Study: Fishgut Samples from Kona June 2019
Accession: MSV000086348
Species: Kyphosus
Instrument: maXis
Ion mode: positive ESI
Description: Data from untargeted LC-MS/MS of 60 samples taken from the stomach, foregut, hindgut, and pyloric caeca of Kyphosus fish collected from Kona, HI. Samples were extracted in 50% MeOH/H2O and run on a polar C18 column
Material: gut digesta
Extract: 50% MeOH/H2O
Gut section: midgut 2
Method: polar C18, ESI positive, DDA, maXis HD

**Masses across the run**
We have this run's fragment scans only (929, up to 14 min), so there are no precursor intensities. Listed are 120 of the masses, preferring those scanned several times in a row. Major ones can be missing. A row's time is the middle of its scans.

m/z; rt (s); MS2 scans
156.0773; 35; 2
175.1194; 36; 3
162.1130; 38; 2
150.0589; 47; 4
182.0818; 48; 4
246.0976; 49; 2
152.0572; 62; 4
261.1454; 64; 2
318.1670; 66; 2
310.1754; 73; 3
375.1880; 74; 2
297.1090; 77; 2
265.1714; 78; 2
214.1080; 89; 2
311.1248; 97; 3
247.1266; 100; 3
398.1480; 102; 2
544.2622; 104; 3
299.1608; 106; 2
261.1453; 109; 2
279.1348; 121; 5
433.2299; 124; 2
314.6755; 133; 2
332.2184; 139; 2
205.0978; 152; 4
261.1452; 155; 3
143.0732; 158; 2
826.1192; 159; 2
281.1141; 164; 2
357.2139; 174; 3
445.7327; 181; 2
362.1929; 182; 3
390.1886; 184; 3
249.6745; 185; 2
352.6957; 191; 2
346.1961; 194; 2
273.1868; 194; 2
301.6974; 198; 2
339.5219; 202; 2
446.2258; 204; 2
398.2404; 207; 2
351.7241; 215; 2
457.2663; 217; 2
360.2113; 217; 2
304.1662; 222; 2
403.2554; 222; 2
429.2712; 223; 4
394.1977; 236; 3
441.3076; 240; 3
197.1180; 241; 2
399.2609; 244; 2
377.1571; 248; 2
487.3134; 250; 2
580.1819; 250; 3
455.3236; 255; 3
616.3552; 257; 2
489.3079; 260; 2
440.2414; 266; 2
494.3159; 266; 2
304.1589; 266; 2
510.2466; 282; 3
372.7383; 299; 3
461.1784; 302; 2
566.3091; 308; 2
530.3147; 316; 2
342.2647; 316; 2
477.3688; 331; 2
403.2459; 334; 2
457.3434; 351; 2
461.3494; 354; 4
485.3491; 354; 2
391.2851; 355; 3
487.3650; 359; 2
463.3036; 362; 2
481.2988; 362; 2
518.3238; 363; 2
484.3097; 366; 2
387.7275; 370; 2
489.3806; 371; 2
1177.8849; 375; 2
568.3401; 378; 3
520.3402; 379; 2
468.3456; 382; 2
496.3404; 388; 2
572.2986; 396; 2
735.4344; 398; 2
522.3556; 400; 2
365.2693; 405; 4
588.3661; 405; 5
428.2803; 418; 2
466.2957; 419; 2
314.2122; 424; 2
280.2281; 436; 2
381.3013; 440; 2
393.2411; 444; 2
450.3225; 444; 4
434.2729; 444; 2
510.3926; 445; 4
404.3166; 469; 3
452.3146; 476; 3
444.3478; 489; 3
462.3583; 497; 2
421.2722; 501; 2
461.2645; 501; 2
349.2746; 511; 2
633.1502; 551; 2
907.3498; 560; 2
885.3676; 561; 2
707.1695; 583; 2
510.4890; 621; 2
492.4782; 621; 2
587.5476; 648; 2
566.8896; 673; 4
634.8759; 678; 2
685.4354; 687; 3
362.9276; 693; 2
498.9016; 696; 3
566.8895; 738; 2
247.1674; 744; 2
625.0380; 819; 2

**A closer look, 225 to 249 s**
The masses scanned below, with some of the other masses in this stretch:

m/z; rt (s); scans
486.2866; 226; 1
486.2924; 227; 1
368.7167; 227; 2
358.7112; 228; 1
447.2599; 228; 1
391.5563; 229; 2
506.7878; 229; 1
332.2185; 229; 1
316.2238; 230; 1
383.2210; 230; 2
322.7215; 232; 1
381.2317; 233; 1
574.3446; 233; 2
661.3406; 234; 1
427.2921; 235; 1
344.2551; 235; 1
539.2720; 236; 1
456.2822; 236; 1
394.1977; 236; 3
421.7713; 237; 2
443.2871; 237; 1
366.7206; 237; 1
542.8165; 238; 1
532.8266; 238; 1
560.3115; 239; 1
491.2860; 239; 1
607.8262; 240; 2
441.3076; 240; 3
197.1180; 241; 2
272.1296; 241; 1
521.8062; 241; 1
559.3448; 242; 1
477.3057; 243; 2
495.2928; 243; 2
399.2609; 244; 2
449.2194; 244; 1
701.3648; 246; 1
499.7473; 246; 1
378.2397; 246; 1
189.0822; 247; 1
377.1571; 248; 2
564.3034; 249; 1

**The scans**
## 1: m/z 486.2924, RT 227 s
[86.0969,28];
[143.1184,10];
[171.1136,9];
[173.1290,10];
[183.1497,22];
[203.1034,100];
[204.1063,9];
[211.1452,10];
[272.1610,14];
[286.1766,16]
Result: Small ions: 171.1136 C8H15N2O2+, 143.1184 C7H15N2O+, 86.0969 C5H12N+. Possible markers: 86.0969 (leucine or isoleucine immonium). Tentative formulas, best first: C22H40N5O7+, score 0.13.

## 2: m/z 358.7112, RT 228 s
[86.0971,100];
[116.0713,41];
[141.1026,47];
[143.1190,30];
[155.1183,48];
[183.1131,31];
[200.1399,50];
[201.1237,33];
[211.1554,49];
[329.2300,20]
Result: Small ions: 143.1190 C7H15N2O+, 116.0713 C5H10NO2+, 86.0971 C5H12N+. Possible markers: 86.0971 (leucine or isoleucine immonium).

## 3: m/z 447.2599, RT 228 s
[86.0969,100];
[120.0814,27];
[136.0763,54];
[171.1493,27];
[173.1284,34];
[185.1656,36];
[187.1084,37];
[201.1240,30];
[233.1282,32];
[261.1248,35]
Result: Small ions: 136.0763 C8H10NO+, 120.0814 C8H10N+, 86.0969 C5H12N+. Possible markers: 136.0763 (tyrosine immonium), 120.0814 (phenylalanine immonium).

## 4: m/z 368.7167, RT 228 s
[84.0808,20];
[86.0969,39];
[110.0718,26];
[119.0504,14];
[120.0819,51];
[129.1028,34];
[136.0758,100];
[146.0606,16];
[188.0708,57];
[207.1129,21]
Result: Small ions: 129.1028 C6H13N2O+, 120.0819 C8H10N+, 86.0969 C5H12N+, 84.0808 C5H10N+. Possible markers: 120.0819 (phenylalanine immonium), 86.0969 (leucine or isoleucine immonium), 84.0808 (lysine or pipecolate immonium).

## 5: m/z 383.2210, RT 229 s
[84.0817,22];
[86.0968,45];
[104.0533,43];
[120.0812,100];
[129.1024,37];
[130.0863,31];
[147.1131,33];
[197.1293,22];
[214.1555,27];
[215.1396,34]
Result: Small ions: 147.1131 C6H15N2O2+, 120.0812 C8H10N+, 86.0968 C5H12N+, 84.0817 C5H10N+. Possible markers: 120.0812 (phenylalanine immonium), 84.0817 (lysine or pipecolate immonium).

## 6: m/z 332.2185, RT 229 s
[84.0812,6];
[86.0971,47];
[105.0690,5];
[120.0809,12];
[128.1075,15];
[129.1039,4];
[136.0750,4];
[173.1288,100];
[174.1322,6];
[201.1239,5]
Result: Ion C15H30N3O5+, likely [M+H]+ of C15H29N3O5; structure open. Confidence 0.94. Class: Carboxylic acids and derivatives.
Peak assignments:
  84.0812 C5H10N+
  86.0971 C5H12N+
  120.0809 C8H10N+
  128.1075 C7H14NO+
  173.1288 C8H17N2O2+
  201.1239 C9H17N2O3+
Chance of each structure for C15H29N3O5 [M+H]+:
  Ser-Ile-Ile, CCC(C)C(NC(=O)C(NC(=O)C(N)CO)C(C)CC)C(=O)O 0.16
  Ser-Ile-Leu, CCC(C)C(NC(=O)C(N)CO)C(=O)NC(CC(C)C)C(=O)O 0.10
  Ser-Leu-Leu, CC(C)CC(NC(=O)C(CC(C)C)NC(=O)C(N)CO)C(=O)O 0.04
  Ser-Leu-Ile, CCC(C)C(NC(=O)C(CC(C)C)NC(=O)C(N)CO)C(=O)O 0.04
  something else 0.66

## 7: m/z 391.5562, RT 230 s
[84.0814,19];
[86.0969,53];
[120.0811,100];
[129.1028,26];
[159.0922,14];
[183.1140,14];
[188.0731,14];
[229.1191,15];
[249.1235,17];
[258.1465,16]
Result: Small ions: 159.0922 C10H11N2+, 129.1028 C6H13N2O+, 120.0811 C8H10N+, 86.0969 C5H12N+, 84.0814 C5H10N+. Possible markers: 120.0811 (phenylalanine immonium), 86.0969 (leucine or isoleucine immonium), 84.0814 (lysine or pipecolate immonium).

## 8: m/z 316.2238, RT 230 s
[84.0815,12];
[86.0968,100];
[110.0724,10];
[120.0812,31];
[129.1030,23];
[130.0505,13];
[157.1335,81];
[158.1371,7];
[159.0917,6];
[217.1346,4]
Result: Ion C15H30N3O4+, likely [M+H]+ of C15H29N3O4; structure open. A better scan would help confirm this. Confidence 0.87.
Peak assignments:
  84.0815 C5H10N+
  86.0968 C5H12N+
  110.0724 C5H8N3+
  120.0812 C8H10N+
  129.1030 C6H13N2O+
  130.0505 C5H8NO3+
  157.1335 C8H17N2O+
  159.0917 C10H11N2+
  217.1346 C13H17N2O+
Chance of each structure for C15H29N3O4 [M+H]+:
  Leu-Ala-Leu, CC(C)CC(N)C(=O)NC(C)C(=O)NC(CC(C)C)C(=O)O 0.11
  something else 0.89

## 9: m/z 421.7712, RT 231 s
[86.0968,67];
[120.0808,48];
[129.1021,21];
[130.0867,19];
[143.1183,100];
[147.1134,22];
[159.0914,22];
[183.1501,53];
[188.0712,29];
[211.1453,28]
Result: Small ions: 159.0914 C10H11N2+, 147.1134 C6H15N2O2+, 130.0867 C6H12NO2+, 120.0808 C8H10N+, 86.0968 C5H12N+. Possible markers: 159.0914 (tryptophan immonium), 120.0808 (phenylalanine immonium).

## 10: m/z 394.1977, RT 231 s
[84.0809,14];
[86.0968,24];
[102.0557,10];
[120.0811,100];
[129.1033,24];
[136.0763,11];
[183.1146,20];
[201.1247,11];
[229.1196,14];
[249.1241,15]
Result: Ion C19H28N3O6+, likely [M+H]+ of C19H27N3O6; structure open. Confidence 0.99.
Peak assignments:
  84.0809 C5H10N+
  86.0968 C5H12N+
  102.0557 C4H8NO2+
  120.0811 C8H10N+
  129.1033 C6H13N2O+
  136.0763 C8H10NO+
  201.1247 C9H17N2O3+
  229.1196 C10H17N2O4+
  249.1241 C13H17N2O3+
Chance of each structure for C19H27N3O6 [M+H]+:
  Phe-Glu-Val, CC(C)C(NC(=O)C(CCC(=O)O)NC(=O)C(N)Cc1ccccc1)C(=O)O 0.45
  Glu-Phe-Val, CC(C)C(NC(=O)C(Cc1ccccc1)NC(=O)C(N)CCC(=O)O)C(=O)O 0.07
  something else 0.48

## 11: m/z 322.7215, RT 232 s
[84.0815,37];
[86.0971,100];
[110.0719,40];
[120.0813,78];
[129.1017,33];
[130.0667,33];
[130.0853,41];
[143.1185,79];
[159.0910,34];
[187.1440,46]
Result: Small ions: 120.0813 C8H10N+, 86.0971 C5H12N+, 84.0815 C5H10N+. Possible markers: 120.0813 (phenylalanine immonium), 86.0971 (leucine or isoleucine immonium), 84.0815 (lysine or pipecolate immonium).

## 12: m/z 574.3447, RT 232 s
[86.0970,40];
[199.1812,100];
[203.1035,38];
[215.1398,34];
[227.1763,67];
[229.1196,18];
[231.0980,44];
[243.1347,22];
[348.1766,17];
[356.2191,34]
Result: Ion C26H48N5O9+, likely [M+H]+ of C26H47N5O9; structure open. Confidence 0.95.
Peak assignments:
  86.0970 C5H12N+
  199.1812 C11H23N2O+
  203.1035 C8H15N2O4+
  215.1398 C10H19N2O3+
  227.1763 C12H23N2O2+
  229.1196 C10H17N2O4+
  231.0980 C9H15N2O5+
  243.1347 C11H19N2O4+
  348.1766 C14H26N3O7+
  356.2191 C17H30N3O5+

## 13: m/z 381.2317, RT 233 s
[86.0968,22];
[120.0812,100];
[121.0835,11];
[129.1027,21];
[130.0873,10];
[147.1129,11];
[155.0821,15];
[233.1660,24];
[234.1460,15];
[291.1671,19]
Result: Small ions: 155.0821 C7H11N2O2+, 147.1129 C6H15N2O2+, 130.0873 C6H12NO2+, 129.1027 C6H13N2O+, 120.0812 C8H10N+, 86.0968 C5H12N+. Possible markers: 120.0812 (phenylalanine immonium).

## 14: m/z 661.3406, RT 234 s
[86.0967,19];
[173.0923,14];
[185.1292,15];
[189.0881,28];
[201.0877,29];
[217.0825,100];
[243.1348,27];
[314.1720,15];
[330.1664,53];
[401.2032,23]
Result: Small ions: 173.0923 C7H13N2O3+, 86.0967 C5H12N+. Possible markers: 86.0967 (leucine or isoleucine immonium).

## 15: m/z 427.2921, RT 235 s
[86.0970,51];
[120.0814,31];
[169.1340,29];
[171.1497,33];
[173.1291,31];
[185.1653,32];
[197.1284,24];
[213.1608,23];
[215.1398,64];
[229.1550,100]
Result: Ion C21H39N4O5+, likely [M+H]+ of C21H38N4O5; structure open. Confidence 0.88.
Peak assignments:
  86.0970 C5H12N+
  120.0814 C8H10N+
  169.1340 C9H17N2O+
  171.1497 C9H19N2O+
  173.1291 C8H17N2O2+
  185.1653 C10H21N2O+
  197.1284 C10H17N2O2+
  213.1608 C11H21N2O2+
  215.1398 C10H19N2O3+
  229.1550 C11H21N2O3+
Chance of each structure for C21H38N4O5 [M+H]+:
  CCC(C)C(NC(=O)C1CCCN1C(=O)C(NC(=O)C(N)C(C)C)C(C)C)C(=O)O (in silico) 0.07
  CC(C)CC(NC(=O)C(N)C(C)C)C(=O)N1CCCC1C(=O)NC(C(=O)O)C(C)C 0.03
  CC(C)CC(NC(=O)C1CCCN1C(=O)C(NC(=O)C(N)C(C)C)C(C)C)C(=O)O (in silico) 0.03
  something else 0.87

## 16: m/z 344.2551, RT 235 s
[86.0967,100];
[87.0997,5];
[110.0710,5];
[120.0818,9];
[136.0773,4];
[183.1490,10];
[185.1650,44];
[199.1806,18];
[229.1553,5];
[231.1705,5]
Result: Tentatively Leu-Val-Ile, CCC(C)C(NC(=O)C(NC(=O)C(N)CC(C)C)C(C)C)C(=O)O or a related isomer (C17H33N3O4, [M+H]+). Confidence 0.51.
Peak assignments:
  86.0967 C5H12N+
  110.0710 C5H8N3+
  120.0818 C8H10N+
  183.1490 C10H19N2O+
  185.1650 C10H21N2O+
  199.1806 C11H23N2O+
  229.1553 C11H21N2O3+
  231.1705 C11H23N2O3+

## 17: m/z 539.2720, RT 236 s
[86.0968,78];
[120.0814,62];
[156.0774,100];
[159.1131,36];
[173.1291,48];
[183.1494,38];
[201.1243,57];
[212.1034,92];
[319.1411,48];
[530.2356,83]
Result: Small ions: 173.1291 C8H17N2O2+, 120.0814 C8H10N+, 86.0968 C5H12N+. Possible markers: 120.0814 (phenylalanine immonium).

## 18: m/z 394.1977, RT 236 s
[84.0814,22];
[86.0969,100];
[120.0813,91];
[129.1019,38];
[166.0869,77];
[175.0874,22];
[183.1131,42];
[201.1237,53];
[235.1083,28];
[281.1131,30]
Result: Ion C19H28N3O6+, likely [M+H]+ of C19H27N3O6; structure open. Confidence 0.97.
Peak assignments:
  84.0814 C5H10N+
  86.0969 C5H12N+
  120.0813 C8H10N+
  129.1019 C6H13N2O+
  166.0869 C9H12NO2+
  175.0874 C10H11N2O+
  183.1131 C9H15N2O2+
  201.1237 C9H17N2O3+
  235.1083 C12H15N2O3+
  281.1131 C13H17N2O5+

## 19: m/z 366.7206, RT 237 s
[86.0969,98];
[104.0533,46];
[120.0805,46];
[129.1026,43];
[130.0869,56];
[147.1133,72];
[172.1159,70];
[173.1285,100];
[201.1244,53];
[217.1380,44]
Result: Small ions: 147.1133 C6H15N2O2+, 130.0869 C6H12NO2+, 120.0805 C8H10N+, 86.0969 C5H12N+. Possible markers: 120.0805 (phenylalanine immonium), 86.0969 (leucine or isoleucine immonium).

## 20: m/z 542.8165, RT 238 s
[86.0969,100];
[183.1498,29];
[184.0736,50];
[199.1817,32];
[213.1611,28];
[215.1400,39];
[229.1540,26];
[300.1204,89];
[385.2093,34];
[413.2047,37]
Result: Small ions: 86.0969 C5H12N+.

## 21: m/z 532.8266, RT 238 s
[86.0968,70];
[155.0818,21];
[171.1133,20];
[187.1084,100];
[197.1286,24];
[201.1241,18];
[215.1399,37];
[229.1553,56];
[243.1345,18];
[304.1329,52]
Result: Small ions: 86.0968 C5H12N+. Possible markers: 86.0968 (leucine or isoleucine immonium).

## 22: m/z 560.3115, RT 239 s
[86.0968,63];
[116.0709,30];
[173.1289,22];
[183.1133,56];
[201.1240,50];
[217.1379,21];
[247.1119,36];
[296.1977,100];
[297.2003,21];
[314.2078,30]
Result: Best ion formula, uncertain: C25H46N5O7S+. Confidence 0.69.
Peak assignments:
  86.0968 C5H12N+
  116.0709 C5H10NO2+
  173.1289 C8H17N2O2+
  183.1133 C9H15N2O2+
  201.1240 C9H17N2O3+
  217.1379 C10H21N2OS+
  296.1977 C15H26N3O3+
  314.2078 C15H28N3O4+

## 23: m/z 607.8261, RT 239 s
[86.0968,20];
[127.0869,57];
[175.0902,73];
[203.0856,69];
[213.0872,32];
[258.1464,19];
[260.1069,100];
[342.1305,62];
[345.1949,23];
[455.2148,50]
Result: Small ions: 86.0968 C5H12N+. Possible markers: 86.0968 (leucine or isoleucine immonium).

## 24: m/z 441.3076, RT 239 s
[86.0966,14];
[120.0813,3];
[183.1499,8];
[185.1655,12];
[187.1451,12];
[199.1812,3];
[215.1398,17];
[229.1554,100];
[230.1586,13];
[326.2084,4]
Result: Ion C22H41N4O5+, likely [M+H]+ of C22H40N4O5; structure open. Confidence 0.98.
Peak assignments:
  86.0966 C5H12N+
  183.1499 C10H19N2O+
  185.1655 C10H21N2O+
  187.1451 C9H19N2O2+
  215.1398 C10H19N2O3+
  229.1554 C11H21N2O3+

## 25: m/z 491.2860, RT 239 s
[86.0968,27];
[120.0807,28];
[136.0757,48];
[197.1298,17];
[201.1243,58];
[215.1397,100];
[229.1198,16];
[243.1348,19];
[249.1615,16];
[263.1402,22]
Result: Best ion formula, uncertain: C25H39N4O6+. This spectrum alone may not be enough to confirm it. Confidence 0.52.
Peak assignments:
  86.0968 C5H12N+
  120.0807 C8H10N+
  136.0757 C8H10NO+
  197.1298 C10H17N2O2+
  201.1243 C9H17N2O3+
  215.1397 C10H19N2O3+
  229.1198 C10H17N2O4+
  243.1348 C11H19N2O4+
  249.1615 C14H21N2O2+
  263.1402 C14H19N2O3+

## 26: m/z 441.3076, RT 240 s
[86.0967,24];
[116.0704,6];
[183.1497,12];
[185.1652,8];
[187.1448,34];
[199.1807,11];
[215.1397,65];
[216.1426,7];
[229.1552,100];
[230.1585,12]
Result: Ion C22H41N4O5+, likely [M+H]+ of C22H40N4O5; structure open. Confidence 0.98.
Peak assignments:
  86.0967 C5H12N+
  116.0704 C5H10NO2+
  183.1497 C10H19N2O+
  185.1652 C10H21N2O+
  187.1448 C9H19N2O2+
  199.1807 C11H23N2O+
  215.1397 C10H19N2O3+
  229.1552 C11H21N2O3+

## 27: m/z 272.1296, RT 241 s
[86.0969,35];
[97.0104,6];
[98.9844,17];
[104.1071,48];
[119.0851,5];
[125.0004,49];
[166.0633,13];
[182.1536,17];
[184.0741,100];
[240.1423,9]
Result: Small ions: 119.0851 C9H11+, 104.1071 C5H14NO+, 86.0969 C5H12N+. Possible markers: 104.1071 (choline).

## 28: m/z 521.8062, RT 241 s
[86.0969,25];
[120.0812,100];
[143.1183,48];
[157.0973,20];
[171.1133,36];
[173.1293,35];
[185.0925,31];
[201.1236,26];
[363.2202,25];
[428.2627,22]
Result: Small ions: 173.1293 C8H17N2O2+, 120.0812 C8H10N+, 86.0969 C5H12N+. Possible markers: 120.0812 (phenylalanine immonium), 86.0969 (leucine or isoleucine immonium).

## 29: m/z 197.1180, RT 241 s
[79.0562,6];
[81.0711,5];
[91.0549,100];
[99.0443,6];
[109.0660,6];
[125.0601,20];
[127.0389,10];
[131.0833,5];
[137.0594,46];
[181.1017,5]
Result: Ion formula C11H17O3+; adduct and structure open. Confidence 0.98.
Peak assignments:
  81.0711 C6H9+
  91.0549 C7H7+
  99.0443 C5H7O2+ (C6H10O lost)
  109.0660 C7H9O+ (C4H8O2 lost)
  125.0601 C7H9O2+ (C4H8O lost)
  127.0389 C6H7O3+ (C5H10 lost)
  137.0594 C8H9O2+ (C3H8O lost)
Chance of each structure for C11H16O3 [M+H]+:
  7R-hydroxymucidone, CC(C)Cc1ccc(C(C)O)oc1=O 0.11
  2-Hexyl-3-methylmaleic Anhydride, CCCCCCC1=C(C)C(=O)OC1=O 0.03
  Trichocyalide B, CC=CCCC(O)C1=C(C)C(=O)OC1 0.03
  something else 0.83

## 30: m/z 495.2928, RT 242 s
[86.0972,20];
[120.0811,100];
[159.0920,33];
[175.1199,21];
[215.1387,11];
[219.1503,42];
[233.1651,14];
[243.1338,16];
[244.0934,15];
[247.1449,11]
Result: Small ions: 159.0920 C10H11N2+, 120.0811 C8H10N+, 86.0972 C5H12N+. Possible markers: 159.0920 (tryptophan immonium), 120.0811 (phenylalanine immonium), 86.0972 (leucine or isoleucine immonium). Tentative formulas, best first: C23H39N6O6+, score 0.09.

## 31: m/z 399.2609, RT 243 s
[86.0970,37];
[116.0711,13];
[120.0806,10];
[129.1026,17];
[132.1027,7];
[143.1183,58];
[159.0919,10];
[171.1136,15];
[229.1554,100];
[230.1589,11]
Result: Ion C19H35N4O5+, likely [M+H]+ of C19H34N4O5; structure open. Confidence 0.97.
Peak assignments:
  86.0970 C5H12N+
  116.0711 C5H10NO2+
  120.0806 C8H10N+
  129.1026 C6H13N2O+
  132.1027 C6H14NO2+
  143.1183 C7H15N2O+
  159.0919 C10H11N2+
  171.1136 C8H15N2O2+
  229.1554 C11H21N2O3+
Chance of each structure for C19H34N4O5 [M+H]+:
  CCC(C)C(NC(=O)C1CCCN1C(=O)C(NC(=O)C(C)N)C(C)C)C(=O)O 0.12
  something else 0.88

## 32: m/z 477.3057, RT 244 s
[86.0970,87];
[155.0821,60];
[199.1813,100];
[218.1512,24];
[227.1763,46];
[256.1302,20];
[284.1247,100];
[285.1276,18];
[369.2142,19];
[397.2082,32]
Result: Small ions: 155.0821 C7H11N2O2+, 86.0970 C5H12N+. Possible markers: 86.0970 (leucine or isoleucine immonium). Tentative formulas, best first: C25H41N4O5+, score 0.20.

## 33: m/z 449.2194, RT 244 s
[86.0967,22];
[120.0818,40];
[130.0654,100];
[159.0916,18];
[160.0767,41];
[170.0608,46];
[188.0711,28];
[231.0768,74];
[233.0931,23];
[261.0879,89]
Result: Best ion formula, uncertain: C25H29N4O4+. Confidence 0.58.
Peak assignments:
  86.0967 C5H12N+
  120.0818 C8H10N+
  130.0654 C9H8N+
  159.0916 C10H11N2+
  160.0767 C10H10NO+
  170.0608 C11H8NO+
  188.0711 C11H10NO2+
  231.0768 C12H11N2O3+
  233.0931 C12H13N2O3+
  261.0879 C13H13N2O4+
Chance of each structure for C25H28N4O4 [M+H]+:
  C[N+](C)(C)C(Cc1c[nH]c2c(O)cccc12)C(=O)NC(Cc1c[nH]c2ccccc12)C(=O)[O-] 0.16
  C[N+](C)(C)C(Cc1c[nH]c2c(O)cccc12)C(=O)NC(Cc1cc2ccccc2[nH]1)C(=O)[O-] 0.06
  something else 0.78

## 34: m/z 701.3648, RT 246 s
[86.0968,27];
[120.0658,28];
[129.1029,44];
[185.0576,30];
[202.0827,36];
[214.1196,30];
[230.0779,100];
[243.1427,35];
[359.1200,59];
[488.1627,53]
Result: Small ions: 129.1029 C6H13N2O+, 120.0658 C4H10NO3+, 86.0968 C5H12N+. Tentative formulas, best first: C36H48F3N6O5+, score 0.18.

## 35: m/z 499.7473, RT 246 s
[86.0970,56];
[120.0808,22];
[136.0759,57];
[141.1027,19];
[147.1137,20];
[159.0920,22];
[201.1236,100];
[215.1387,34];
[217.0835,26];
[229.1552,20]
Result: Small ions: 159.0920 C10H11N2+, 141.1027 C7H13N2O+, 120.0808 C8H10N+, 86.0970 C5H12N+. Possible markers: 159.0920 (tryptophan immonium), 120.0808 (phenylalanine immonium), 86.0970 (leucine or isoleucine immonium).

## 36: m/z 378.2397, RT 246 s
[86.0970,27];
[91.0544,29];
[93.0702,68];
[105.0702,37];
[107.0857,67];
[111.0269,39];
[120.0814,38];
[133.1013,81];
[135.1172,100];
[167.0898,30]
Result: Ion C20H32N3O4+, likely [M+H]+ of C20H31N3O4; structure open. Confidence 0.88. Class: Polypeptides. A better scan would help confirm this.
Peak assignments:
  86.0970 C5H12N+
  91.0544 C7H7+
  93.0702 C7H9+
  105.0702 C8H9+
  107.0857 C8H11+
  120.0814 C8H10N+
  133.1013 C10H13+
  135.1172 C10H15+
Chance of each structure for C20H31N3O4 [M+H]+:
  Val-Leu-Phe, CC(C)CC(NC(=O)C(N)C(C)C)C(=O)NC(Cc1ccccc1)C(=O)O 0.15
  Val-Ile-Phe, CCC(C)C(NC(=O)C(N)C(C)C)C(=O)NC(Cc1ccccc1)C(=O)O 0.06
  something else 0.79

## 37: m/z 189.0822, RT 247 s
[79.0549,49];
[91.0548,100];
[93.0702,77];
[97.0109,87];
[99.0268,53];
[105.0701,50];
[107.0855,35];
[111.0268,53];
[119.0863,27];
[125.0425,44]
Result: Unassigned.

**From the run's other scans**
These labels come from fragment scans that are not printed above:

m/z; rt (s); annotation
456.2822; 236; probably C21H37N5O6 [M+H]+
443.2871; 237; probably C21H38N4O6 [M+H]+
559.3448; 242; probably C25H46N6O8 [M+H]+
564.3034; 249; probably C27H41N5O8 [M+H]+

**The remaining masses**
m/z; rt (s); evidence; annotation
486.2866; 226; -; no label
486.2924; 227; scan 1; no label
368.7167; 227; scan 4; no label
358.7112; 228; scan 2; no label
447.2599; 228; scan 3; no label
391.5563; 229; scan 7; no label
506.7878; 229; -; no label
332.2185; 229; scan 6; probably C15H29N3O5 [M+H]+
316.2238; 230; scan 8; probably C15H29N3O4 [M+H]+
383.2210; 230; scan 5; no label
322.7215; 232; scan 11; no label
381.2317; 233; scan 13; no label
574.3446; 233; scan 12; probably C26H47N5O9 [M+H]+
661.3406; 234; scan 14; no label
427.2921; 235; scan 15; probably C21H38N4O5 [M+H]+
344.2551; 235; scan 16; tentatively Leu-Val-Ile or an isomer, C17H33N3O4 [M+H]+
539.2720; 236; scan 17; no label
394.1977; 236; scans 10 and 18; probably C19H27N3O6 [M+H]+
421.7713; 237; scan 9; no label
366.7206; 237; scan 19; no label
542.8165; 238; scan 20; no label
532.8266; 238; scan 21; no label
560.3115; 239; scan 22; tentatively C25H46N5O7S+
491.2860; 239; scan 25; tentatively C25H39N4O6+
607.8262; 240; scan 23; no label
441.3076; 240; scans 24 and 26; probably C22H40N4O5 [M+H]+
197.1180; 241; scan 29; C11H17O3+
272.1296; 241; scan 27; no label
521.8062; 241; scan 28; no label
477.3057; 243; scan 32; no label
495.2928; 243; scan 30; no label
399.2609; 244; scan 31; probably C19H34N4O5 [M+H]+
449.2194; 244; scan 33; tentatively C25H29N4O4+
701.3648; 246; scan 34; no label
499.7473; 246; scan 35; no label
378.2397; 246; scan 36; probably C20H31N3O4 [M+H]+
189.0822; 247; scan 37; no label
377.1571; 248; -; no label